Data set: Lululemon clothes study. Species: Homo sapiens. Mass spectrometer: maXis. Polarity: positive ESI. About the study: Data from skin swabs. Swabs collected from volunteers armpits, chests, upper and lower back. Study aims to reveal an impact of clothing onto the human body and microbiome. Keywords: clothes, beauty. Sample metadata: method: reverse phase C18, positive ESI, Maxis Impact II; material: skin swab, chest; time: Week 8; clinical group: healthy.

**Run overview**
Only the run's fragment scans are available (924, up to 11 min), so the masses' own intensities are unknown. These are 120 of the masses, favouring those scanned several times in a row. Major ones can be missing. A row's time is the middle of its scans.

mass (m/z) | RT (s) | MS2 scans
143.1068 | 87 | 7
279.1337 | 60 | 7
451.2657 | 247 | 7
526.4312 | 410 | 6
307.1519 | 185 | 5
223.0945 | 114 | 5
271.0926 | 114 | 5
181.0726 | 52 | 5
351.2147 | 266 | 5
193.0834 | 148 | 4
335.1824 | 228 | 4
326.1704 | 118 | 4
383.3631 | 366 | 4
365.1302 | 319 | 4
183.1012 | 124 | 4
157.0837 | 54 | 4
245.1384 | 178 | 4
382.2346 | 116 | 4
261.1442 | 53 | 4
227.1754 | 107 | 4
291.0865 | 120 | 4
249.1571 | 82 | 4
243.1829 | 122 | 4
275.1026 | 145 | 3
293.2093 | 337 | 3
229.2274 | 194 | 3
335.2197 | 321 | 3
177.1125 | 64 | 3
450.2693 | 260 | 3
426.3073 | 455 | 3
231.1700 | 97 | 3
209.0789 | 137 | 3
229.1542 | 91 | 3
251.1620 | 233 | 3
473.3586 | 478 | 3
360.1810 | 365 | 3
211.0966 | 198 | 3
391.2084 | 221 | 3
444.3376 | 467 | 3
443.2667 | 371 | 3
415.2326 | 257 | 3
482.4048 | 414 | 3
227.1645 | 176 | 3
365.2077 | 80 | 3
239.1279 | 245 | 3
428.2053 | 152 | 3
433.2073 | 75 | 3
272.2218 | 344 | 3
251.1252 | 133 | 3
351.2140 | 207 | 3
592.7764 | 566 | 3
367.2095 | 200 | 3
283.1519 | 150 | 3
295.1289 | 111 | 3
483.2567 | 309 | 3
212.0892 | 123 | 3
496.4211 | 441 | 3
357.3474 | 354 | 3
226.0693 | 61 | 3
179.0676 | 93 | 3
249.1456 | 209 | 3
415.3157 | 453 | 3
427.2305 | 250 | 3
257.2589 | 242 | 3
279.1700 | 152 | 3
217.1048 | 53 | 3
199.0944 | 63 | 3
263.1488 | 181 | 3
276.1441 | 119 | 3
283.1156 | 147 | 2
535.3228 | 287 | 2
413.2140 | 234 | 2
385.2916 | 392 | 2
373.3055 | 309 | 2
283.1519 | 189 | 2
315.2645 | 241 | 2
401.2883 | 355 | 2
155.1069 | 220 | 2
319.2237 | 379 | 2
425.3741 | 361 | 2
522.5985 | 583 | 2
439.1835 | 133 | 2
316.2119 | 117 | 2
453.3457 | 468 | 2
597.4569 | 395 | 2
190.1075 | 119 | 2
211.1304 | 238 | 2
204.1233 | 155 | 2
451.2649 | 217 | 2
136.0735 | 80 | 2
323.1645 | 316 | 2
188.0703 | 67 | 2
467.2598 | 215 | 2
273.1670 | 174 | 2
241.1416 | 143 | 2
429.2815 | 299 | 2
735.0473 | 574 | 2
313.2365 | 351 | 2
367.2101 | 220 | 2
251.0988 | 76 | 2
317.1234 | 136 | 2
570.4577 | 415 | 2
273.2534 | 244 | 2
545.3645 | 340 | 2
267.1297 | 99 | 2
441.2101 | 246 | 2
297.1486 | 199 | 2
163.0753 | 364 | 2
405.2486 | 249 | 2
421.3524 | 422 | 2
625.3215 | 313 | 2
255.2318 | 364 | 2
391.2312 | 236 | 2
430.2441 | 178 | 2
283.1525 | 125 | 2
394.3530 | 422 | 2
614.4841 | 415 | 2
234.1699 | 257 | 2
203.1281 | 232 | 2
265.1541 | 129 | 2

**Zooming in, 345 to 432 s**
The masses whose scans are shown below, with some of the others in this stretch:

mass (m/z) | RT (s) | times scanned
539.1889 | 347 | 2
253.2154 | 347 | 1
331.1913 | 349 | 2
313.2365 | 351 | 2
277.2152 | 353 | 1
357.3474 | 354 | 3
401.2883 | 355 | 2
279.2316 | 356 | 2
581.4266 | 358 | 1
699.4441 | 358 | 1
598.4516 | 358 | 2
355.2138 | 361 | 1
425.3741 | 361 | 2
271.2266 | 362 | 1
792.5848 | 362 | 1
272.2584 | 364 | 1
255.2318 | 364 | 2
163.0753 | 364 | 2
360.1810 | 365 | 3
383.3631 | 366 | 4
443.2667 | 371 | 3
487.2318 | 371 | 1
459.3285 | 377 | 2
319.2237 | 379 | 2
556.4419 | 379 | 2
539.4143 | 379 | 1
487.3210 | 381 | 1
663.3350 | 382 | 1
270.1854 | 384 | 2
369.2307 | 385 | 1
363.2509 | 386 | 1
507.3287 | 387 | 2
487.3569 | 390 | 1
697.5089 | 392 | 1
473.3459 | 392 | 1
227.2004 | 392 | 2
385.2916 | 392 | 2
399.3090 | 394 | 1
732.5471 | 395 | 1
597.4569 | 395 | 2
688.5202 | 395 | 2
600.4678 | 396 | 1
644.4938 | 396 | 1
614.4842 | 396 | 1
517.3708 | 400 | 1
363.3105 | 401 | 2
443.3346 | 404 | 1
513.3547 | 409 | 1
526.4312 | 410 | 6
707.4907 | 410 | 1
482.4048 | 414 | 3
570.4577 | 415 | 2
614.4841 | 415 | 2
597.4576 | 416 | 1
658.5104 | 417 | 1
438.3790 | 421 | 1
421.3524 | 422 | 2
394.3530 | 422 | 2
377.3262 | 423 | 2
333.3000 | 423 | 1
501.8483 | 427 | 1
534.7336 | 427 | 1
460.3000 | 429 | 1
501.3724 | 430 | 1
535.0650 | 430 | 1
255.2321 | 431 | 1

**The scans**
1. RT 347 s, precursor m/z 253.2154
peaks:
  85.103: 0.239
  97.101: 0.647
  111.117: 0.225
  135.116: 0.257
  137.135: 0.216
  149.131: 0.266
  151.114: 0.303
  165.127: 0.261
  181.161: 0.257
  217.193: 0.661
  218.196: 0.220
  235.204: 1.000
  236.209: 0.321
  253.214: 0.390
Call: Composition C16H29O2+; not identified further.

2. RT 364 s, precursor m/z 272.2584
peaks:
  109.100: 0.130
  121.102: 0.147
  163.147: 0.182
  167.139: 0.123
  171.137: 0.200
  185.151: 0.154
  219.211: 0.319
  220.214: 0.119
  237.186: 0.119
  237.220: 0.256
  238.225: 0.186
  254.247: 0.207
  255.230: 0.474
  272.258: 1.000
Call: Composition C16H34NO2+; not identified further.

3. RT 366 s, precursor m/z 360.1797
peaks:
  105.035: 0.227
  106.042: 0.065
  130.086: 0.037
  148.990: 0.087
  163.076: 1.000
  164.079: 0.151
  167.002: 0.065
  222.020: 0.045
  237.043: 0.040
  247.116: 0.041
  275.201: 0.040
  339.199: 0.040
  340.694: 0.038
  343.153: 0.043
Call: Composition C20H26NO5+; not identified further. Class: Benzene and substituted derivatives.

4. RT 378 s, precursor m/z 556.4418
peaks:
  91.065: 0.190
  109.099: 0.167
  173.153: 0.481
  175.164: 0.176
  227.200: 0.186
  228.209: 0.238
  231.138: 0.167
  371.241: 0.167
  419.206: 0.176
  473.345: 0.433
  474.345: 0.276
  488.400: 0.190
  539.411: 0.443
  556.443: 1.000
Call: Composition C28H62NO9+; not identified further. A better scan would help confirm this.

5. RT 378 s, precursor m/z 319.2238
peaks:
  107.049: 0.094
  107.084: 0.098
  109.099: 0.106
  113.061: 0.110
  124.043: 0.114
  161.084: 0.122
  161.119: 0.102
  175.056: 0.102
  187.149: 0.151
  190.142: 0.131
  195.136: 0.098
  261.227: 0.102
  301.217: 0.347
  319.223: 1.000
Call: Composition C18H32NaO3+; not identified further. This ion alone may not settle the call.

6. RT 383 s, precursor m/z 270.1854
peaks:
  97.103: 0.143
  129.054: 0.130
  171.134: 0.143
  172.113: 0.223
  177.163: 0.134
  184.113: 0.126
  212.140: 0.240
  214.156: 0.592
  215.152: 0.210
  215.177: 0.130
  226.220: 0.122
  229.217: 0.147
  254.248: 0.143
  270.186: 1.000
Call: Ion formula probably C18H24NO+. Much of the strong signal is not assigned to this ion.

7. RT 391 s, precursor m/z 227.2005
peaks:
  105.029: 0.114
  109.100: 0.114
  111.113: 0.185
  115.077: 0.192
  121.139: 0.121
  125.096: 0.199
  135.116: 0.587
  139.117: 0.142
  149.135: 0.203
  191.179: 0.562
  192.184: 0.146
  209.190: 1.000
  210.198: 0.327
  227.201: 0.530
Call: Losses from the precursor: H2O to 209.190, 2 H2O to 191.179. [M+H]+ of C14H26O2; a weak lead is delta-Tetradecalactone, CCCCCCCCCC1CCCC(=O)O1 or something close to it.
Possible structures for C14H26O2 [M+H]+ (probability):
- delta-Tetradecalactone, CCCCCCCCCC1CCCC(=O)O1: 0.36
- gamma-Tetradecalactone, CCCCCCCCCCC1CCC(=O)O1: 0.07
- 8-heptyloxocan-2-one, CCCCCCCC1CCCCCC(=O)O1: 0.04
- other: 0.53

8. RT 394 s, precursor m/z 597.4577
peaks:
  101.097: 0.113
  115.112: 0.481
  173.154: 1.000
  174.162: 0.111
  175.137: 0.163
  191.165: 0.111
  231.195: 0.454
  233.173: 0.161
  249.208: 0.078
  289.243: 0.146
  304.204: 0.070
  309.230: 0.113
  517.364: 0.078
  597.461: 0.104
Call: C31H65O10+; most likely C31H64O10 as [M+H]+. No structure assigned. Class: Organooxygen compounds.
Possible structures for C31H64O10 [M+H]+ (probability):
- CCCCOC(C)COC(C)COC(C)COC(C)COC(C)COC(C)COC(C)COC(C)COC(C)CO: 0.16
- CCCCOCC(C)OCC(C)OCC(C)OCC(C)OCC(C)OCC(C)OCC(C)OCC(C)OCC(C)O: 0.15
- other: 0.69

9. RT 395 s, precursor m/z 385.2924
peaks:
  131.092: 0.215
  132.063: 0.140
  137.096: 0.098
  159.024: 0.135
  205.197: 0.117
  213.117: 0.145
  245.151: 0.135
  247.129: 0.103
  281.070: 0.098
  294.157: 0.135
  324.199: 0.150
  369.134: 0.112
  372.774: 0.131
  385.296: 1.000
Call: Ion formula probably C20H42NaO5+. This ion alone may not settle the call.

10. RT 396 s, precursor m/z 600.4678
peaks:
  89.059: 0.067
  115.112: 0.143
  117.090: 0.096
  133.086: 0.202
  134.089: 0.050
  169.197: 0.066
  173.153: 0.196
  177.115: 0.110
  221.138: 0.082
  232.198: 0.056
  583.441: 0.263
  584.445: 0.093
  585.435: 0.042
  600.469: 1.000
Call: Composition C30H66NO10+; not identified further.

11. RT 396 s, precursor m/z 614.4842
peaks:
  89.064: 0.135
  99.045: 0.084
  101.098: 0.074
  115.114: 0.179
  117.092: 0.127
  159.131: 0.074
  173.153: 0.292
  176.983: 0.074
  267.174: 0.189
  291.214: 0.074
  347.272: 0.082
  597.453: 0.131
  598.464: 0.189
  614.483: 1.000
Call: Appears at about the same time as scan 8, and together they fit one molecule, C31H64O10, as [M+H]+ there and [M+NH4]+ here. The ion is then C31H68NO10+.

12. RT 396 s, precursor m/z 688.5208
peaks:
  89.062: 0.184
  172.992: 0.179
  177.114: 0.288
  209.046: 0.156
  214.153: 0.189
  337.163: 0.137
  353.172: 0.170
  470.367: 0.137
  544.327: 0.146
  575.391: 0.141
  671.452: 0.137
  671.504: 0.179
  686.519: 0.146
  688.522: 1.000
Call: Ion formula probably C34H74NO12+. A better scan would help confirm this.

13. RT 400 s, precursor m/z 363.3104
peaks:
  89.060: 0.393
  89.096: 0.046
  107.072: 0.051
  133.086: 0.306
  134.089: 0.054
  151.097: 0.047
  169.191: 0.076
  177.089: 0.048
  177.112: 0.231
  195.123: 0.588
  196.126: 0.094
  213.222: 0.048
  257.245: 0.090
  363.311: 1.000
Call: Formula C20H42O5, ion [M+H]+. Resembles 3,6,9,12-Tetraoxatetracosan-1-ol (CCCCCCCCCCCCOCCOCCOCCOCCO) but not peak for peak; possibly an isomer. Chain isomers are possible.

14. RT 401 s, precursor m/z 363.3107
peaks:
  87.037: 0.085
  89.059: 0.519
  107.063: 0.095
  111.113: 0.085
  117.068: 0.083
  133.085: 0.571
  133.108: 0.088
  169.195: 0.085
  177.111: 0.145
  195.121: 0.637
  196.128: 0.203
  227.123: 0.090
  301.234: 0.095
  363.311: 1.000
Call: [M+H]+ of C20H42O5; a weak lead is 3,6,9,12-Tetraoxatetracosan-1-ol, CCCCCCCCCCCCOCCOCCOCCOCCO or something close to it. Class: Organooxygen compounds.
Possible structures for C20H42O5 [M+H]+ (probability):
- 3,6,9,12-Tetraoxatetracosan-1-ol, CCCCCCCCCCCCOCCOCCOCCOCCO: 0.31
- other: 0.69

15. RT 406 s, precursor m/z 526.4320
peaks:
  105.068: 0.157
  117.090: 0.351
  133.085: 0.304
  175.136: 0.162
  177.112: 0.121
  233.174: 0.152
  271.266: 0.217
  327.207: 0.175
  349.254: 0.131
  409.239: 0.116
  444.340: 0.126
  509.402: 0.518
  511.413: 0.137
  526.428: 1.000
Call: Losses from the precursor: NH3 to 509.402. Ion formula probably C27H60NO8+. Class: Organooxygen compounds. A better scan would help confirm this.

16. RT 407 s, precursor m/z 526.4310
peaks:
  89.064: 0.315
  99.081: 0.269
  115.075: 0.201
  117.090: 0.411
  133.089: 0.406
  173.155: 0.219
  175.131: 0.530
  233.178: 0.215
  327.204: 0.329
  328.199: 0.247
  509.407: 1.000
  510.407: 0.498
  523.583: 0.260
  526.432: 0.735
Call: Losses from the precursor: NH3 to 509.407. Ion formula probably C27H60NO8+. A better scan would help confirm this.

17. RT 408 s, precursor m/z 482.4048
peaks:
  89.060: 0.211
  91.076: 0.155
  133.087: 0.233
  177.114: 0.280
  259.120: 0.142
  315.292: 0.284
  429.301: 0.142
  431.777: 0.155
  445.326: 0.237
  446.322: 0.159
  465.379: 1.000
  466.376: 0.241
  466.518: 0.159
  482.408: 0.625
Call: Losses from the precursor: NH3 to 465.379. Composition C25H56NO7+; not identified further. A better scan would help confirm this.

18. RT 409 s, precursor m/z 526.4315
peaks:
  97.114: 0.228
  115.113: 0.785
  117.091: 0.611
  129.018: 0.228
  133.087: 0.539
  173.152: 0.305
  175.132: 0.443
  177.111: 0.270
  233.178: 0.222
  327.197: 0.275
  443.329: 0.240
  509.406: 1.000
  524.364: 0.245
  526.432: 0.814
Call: Losses from the precursor: NH3 to 509.406. Ion formula probably C27H60NO8+. Class: Organooxygen compounds. A better scan would help confirm this.

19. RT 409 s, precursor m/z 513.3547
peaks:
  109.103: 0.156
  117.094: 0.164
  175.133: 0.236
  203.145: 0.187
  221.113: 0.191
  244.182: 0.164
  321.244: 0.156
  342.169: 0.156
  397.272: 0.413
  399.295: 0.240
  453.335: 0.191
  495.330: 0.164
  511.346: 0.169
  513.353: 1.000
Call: Losses from the precursor: C2H4O2 to 453.335. Fragments with one fitting formula: 109.103 C8H13+.

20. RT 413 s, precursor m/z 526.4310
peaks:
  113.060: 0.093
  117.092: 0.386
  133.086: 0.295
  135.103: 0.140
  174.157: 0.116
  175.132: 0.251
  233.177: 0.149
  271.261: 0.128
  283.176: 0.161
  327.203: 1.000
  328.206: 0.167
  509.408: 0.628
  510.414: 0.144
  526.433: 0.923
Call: Losses from the precursor: NH3 to 509.408. Ion formula probably C27H60NO8+. This ion alone may not settle the call.

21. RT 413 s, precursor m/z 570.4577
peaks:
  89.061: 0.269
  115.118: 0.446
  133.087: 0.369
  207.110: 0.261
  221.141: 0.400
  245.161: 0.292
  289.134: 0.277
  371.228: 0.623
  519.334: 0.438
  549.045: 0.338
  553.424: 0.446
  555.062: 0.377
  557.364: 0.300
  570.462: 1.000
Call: Composition C29H64NO9+; not identified further. A better scan would help confirm this.

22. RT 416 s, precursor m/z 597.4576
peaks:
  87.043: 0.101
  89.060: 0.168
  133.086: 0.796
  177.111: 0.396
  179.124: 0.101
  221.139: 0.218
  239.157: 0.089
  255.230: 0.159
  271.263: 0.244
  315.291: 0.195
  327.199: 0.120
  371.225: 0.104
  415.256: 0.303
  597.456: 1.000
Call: Ion formula probably C31H65O10+. Class: Organooxygen compounds.
Possible structures for C31H64O10 [M+H]+ (probability):
- CCCCCCCCCCCCCOCCOCCOCCOCCOCCOCCOCCOCCOCCO: 0.28
- CCCCCCCC(CCCCC)OCCOCCOCCOCCOCCOCCOCCOCCOCCO: 0.04
- other: 0.68

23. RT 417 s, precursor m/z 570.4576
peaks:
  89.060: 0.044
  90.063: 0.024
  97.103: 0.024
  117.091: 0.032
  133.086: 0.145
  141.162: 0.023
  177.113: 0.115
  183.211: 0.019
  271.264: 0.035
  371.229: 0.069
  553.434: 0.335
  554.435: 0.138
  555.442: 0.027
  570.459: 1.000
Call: C29H64NO9+; most likely C29H60O9 as [M+NH4]+. No structure assigned. Class: Organooxygen compounds.
Possible structures for C29H60O9 [M+NH4]+ (probability):
- CCCCCCCCCCCCCOCCOCCOCCOCCOCCOCCOCCOCCO: 0.33
- CC(C)CCCCCCCCCCOCCOCCOCCOCCOCCOCCOCCOCCO: 0.07
- other: 0.60

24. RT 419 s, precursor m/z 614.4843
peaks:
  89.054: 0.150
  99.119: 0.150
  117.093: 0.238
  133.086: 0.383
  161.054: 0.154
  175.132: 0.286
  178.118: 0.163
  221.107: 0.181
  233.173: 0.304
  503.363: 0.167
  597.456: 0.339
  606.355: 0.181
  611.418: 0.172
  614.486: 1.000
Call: Losses from the precursor: NH3 to 597.456. Composition C31H68NO10+; not identified further. A better scan would help confirm this.

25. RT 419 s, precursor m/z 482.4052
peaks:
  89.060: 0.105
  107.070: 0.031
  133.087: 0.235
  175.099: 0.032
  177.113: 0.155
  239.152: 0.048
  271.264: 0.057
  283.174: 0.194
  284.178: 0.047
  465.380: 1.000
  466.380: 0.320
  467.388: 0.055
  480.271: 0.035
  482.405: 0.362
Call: Losses from the precursor: NH3 to 465.380. C25H56NO7+; most likely C25H52O7 as [M+NH4]+. No structure assigned. Class: Organooxygen compounds.
Possible structures for C25H52O7 [M+NH4]+ (probability):
- CCCCCCCCCCCCCOCCOCCOCCOCCOCCOCCO: 0.33
- CC(C)CCCCCCCCCCOCCOCCOCCOCCOCCOCCO: 0.15
- other: 0.52

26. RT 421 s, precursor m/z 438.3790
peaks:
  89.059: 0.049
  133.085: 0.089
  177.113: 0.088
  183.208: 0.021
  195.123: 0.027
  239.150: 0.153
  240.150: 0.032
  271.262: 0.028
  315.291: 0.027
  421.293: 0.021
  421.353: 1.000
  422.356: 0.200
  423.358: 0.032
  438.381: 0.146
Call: C23H52NO6+; most likely C23H48O6 as [M+NH4]+. No structure assigned. Class: Organooxygen compounds.
Possible structures for C23H48O6 [M+NH4]+ (probability):
- 2-[2-[2-[2-(2-tridecoxyethoxy)ethoxy]ethoxy]ethoxy]ethanol, CCCCCCCCCCCCCOCCOCCOCCOCCOCCO: 0.37
- CCCCCCCCCCC(C)COCCOCCOCCOCCOCCO (in silico): 0.03
- other: 0.60

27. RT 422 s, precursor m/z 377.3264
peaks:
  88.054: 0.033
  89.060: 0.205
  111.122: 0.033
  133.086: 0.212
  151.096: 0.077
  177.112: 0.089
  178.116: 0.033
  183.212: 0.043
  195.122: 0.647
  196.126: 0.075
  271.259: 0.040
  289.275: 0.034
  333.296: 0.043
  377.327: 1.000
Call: C21H45O5+; most likely C21H44O5 as [M+H]+. No structure assigned. Class: Organooxygen compounds.
Possible structures for C21H44O5 [M+H]+ (probability):
- 2-[2-[2-(2-tridecoxyethoxy)ethoxy]ethoxy]ethanol, CCCCCCCCCCCCCOCCOCCOCCOCCO: 0.43
- 2-[2-[2-[2-(11-methyldodecoxy)ethoxy]ethoxy]ethoxy]ethanol, CC(C)CCCCCCCCCCOCCOCCOCCOCCO: 0.05
- other: 0.52

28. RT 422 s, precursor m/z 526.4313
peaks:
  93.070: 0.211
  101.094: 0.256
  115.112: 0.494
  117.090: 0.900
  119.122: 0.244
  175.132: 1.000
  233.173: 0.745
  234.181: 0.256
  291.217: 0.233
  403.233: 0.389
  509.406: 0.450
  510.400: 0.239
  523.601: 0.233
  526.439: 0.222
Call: Losses from the precursor: NH3 to 509.406. Ion formula probably C27H60NO8+. A better scan would help confirm this.

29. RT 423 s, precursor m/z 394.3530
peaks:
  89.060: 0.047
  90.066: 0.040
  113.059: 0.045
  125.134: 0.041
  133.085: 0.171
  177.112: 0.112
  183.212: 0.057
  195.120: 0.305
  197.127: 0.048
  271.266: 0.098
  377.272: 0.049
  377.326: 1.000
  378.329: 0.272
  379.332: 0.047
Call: Comes out with scan 27, and the two masses fit one molecule, C21H44O5, as [M+H]+ there and [M+NH4]+ here. That would make the ion C21H48NO5+.
Possible structures for C21H44O5 [M+NH4]+ (probability):
- 2-[2-[2-(2-tridecoxyethoxy)ethoxy]ethoxy]ethanol, CCCCCCCCCCCCCOCCOCCOCCOCCO: 0.24
- 2-[2-[2-[2-(11-methyldodecoxy)ethoxy]ethoxy]ethoxy]ethanol, CC(C)CCCCCCCCCCOCCOCCOCCOCCO: 0.10
- CCCCCCCCCC(C)CCOCCOCCOCCOCCO (in silico): 0.03
- other: 0.63

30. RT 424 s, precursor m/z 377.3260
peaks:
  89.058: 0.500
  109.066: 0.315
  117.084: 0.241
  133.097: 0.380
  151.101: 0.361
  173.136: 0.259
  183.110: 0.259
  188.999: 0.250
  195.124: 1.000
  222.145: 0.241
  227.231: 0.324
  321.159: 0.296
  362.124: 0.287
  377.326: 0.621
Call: Ion formula probably C21H45O5+. A better scan would help confirm this. Much of the strong signal is not assigned to this ion.

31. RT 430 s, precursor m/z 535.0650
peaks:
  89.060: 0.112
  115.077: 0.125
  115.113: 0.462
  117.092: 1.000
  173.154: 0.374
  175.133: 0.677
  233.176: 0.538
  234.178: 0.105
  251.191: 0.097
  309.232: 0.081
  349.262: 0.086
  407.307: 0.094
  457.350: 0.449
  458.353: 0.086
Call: Fragments with one fitting formula: 115.077 C6H11O2+, 89.060 C4H9O2+.

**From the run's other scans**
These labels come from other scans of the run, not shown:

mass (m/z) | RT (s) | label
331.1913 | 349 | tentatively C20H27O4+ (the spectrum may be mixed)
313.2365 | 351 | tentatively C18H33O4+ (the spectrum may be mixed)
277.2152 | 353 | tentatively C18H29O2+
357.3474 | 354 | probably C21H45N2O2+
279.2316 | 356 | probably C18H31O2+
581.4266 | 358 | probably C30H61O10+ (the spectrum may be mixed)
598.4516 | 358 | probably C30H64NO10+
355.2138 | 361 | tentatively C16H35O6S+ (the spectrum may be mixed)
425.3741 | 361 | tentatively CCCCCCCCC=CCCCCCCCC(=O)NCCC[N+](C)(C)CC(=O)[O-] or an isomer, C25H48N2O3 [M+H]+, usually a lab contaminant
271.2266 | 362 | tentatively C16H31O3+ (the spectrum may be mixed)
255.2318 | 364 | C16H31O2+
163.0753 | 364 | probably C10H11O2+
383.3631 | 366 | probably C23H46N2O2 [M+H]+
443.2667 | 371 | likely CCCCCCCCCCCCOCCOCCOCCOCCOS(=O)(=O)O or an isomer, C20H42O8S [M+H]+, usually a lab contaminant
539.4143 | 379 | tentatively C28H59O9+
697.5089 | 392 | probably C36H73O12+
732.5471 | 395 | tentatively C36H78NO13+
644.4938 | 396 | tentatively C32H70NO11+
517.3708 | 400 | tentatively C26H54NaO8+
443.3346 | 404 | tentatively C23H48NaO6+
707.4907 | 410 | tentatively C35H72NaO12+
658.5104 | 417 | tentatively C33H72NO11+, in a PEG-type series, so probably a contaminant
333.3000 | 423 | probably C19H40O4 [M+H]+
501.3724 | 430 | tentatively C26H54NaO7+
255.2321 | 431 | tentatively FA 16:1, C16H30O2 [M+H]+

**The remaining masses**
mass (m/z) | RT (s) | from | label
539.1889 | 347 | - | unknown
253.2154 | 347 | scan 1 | C16H29O2+
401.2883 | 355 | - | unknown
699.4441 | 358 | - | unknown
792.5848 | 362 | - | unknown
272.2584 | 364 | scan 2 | C16H34NO2+
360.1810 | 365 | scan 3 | C20H26NO5+
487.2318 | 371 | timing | probably [M+2Na-H]+ of the molecule that gives 443.2667 (likely CCCCCCCCCCCCOCCOCCOCCOCCOS(=O)(=O)O or an isomer), usually a lab contaminant
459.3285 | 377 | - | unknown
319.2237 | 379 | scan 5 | probably C18H32NaO3+
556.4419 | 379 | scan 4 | probably C28H62NO9+
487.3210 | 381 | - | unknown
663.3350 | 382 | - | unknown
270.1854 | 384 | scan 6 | tentatively C18H24NO+ (the spectrum may be mixed)
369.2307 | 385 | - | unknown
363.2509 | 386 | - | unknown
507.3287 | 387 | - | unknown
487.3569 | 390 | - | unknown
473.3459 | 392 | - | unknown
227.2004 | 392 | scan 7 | tentatively delta-Tetradecalactone or an isomer, C14H26O2 [M+H]+
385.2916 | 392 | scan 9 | tentatively C20H42NaO5+
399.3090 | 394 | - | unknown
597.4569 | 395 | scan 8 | probably C31H64O10 [M+H]+
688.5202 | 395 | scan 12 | tentatively C34H74NO12+
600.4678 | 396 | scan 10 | C30H66NO10+
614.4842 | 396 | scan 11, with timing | probably [M+NH4]+ of the molecule that gives 597.4569 (C31H64O10)
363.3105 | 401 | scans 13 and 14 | tentatively 3,6,9,12-Tetraoxatetracosan-1-ol or an isomer, C20H42O5 [M+H]+, usually a lab contaminant
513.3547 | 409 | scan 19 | unknown
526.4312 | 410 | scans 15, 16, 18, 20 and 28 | tentatively C27H60NO8+, in a PEG-type series, so probably a contaminant
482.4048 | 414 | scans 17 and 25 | probably C25H52O7 [M+NH4]+, in a PEG-type series, so probably a contaminant
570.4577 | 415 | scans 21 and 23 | probably C29H60O9 [M+NH4]+, in a PEG-type series, so probably a contaminant
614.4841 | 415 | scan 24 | probably C31H68NO10+, in a PEG-type series, so probably a contaminant
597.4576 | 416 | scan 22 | tentatively C31H65O10+
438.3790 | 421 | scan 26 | probably C23H48O6 [M+NH4]+, in a PEG-type series, so probably a contaminant
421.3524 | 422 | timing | probably [M+H]+ of the molecule that gives 438.3790 (C23H48O6), in a PEG-type series, so probably a contaminant
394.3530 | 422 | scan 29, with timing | probably [M+NH4]+ of the molecule that gives 377.3262 (C21H44O5)
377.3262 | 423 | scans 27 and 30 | probably C21H44O5 [M+H]+
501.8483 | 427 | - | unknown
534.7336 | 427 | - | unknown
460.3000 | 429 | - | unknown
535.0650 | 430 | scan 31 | unknown

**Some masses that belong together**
- At 371 s, 2 masses probably come from one molecule, likely CCCCCCCCCCCCOCCOCCOCCOCCOS(=O)(=O)O or an isomer (C20H42O8S), usually a lab contaminant: 443.2667 [M+H]+ and 487.2318 [M+2Na-H]+.
- At 395 s, 2 masses probably come from one molecule, C31H64O10: 597.4569 [M+H]+ and 614.4842 [M+NH4]+.
- At 421 s, 2 masses probably come from one molecule, C23H48O6, in a PEG-type series, so probably a contaminant: 438.3790 [M+NH4]+ and 421.3524 [M+H]+.
- At 423 s, 2 masses probably come from one molecule, C21H44O5: 377.3262 [M+H]+ and 394.3530 [M+NH4]+.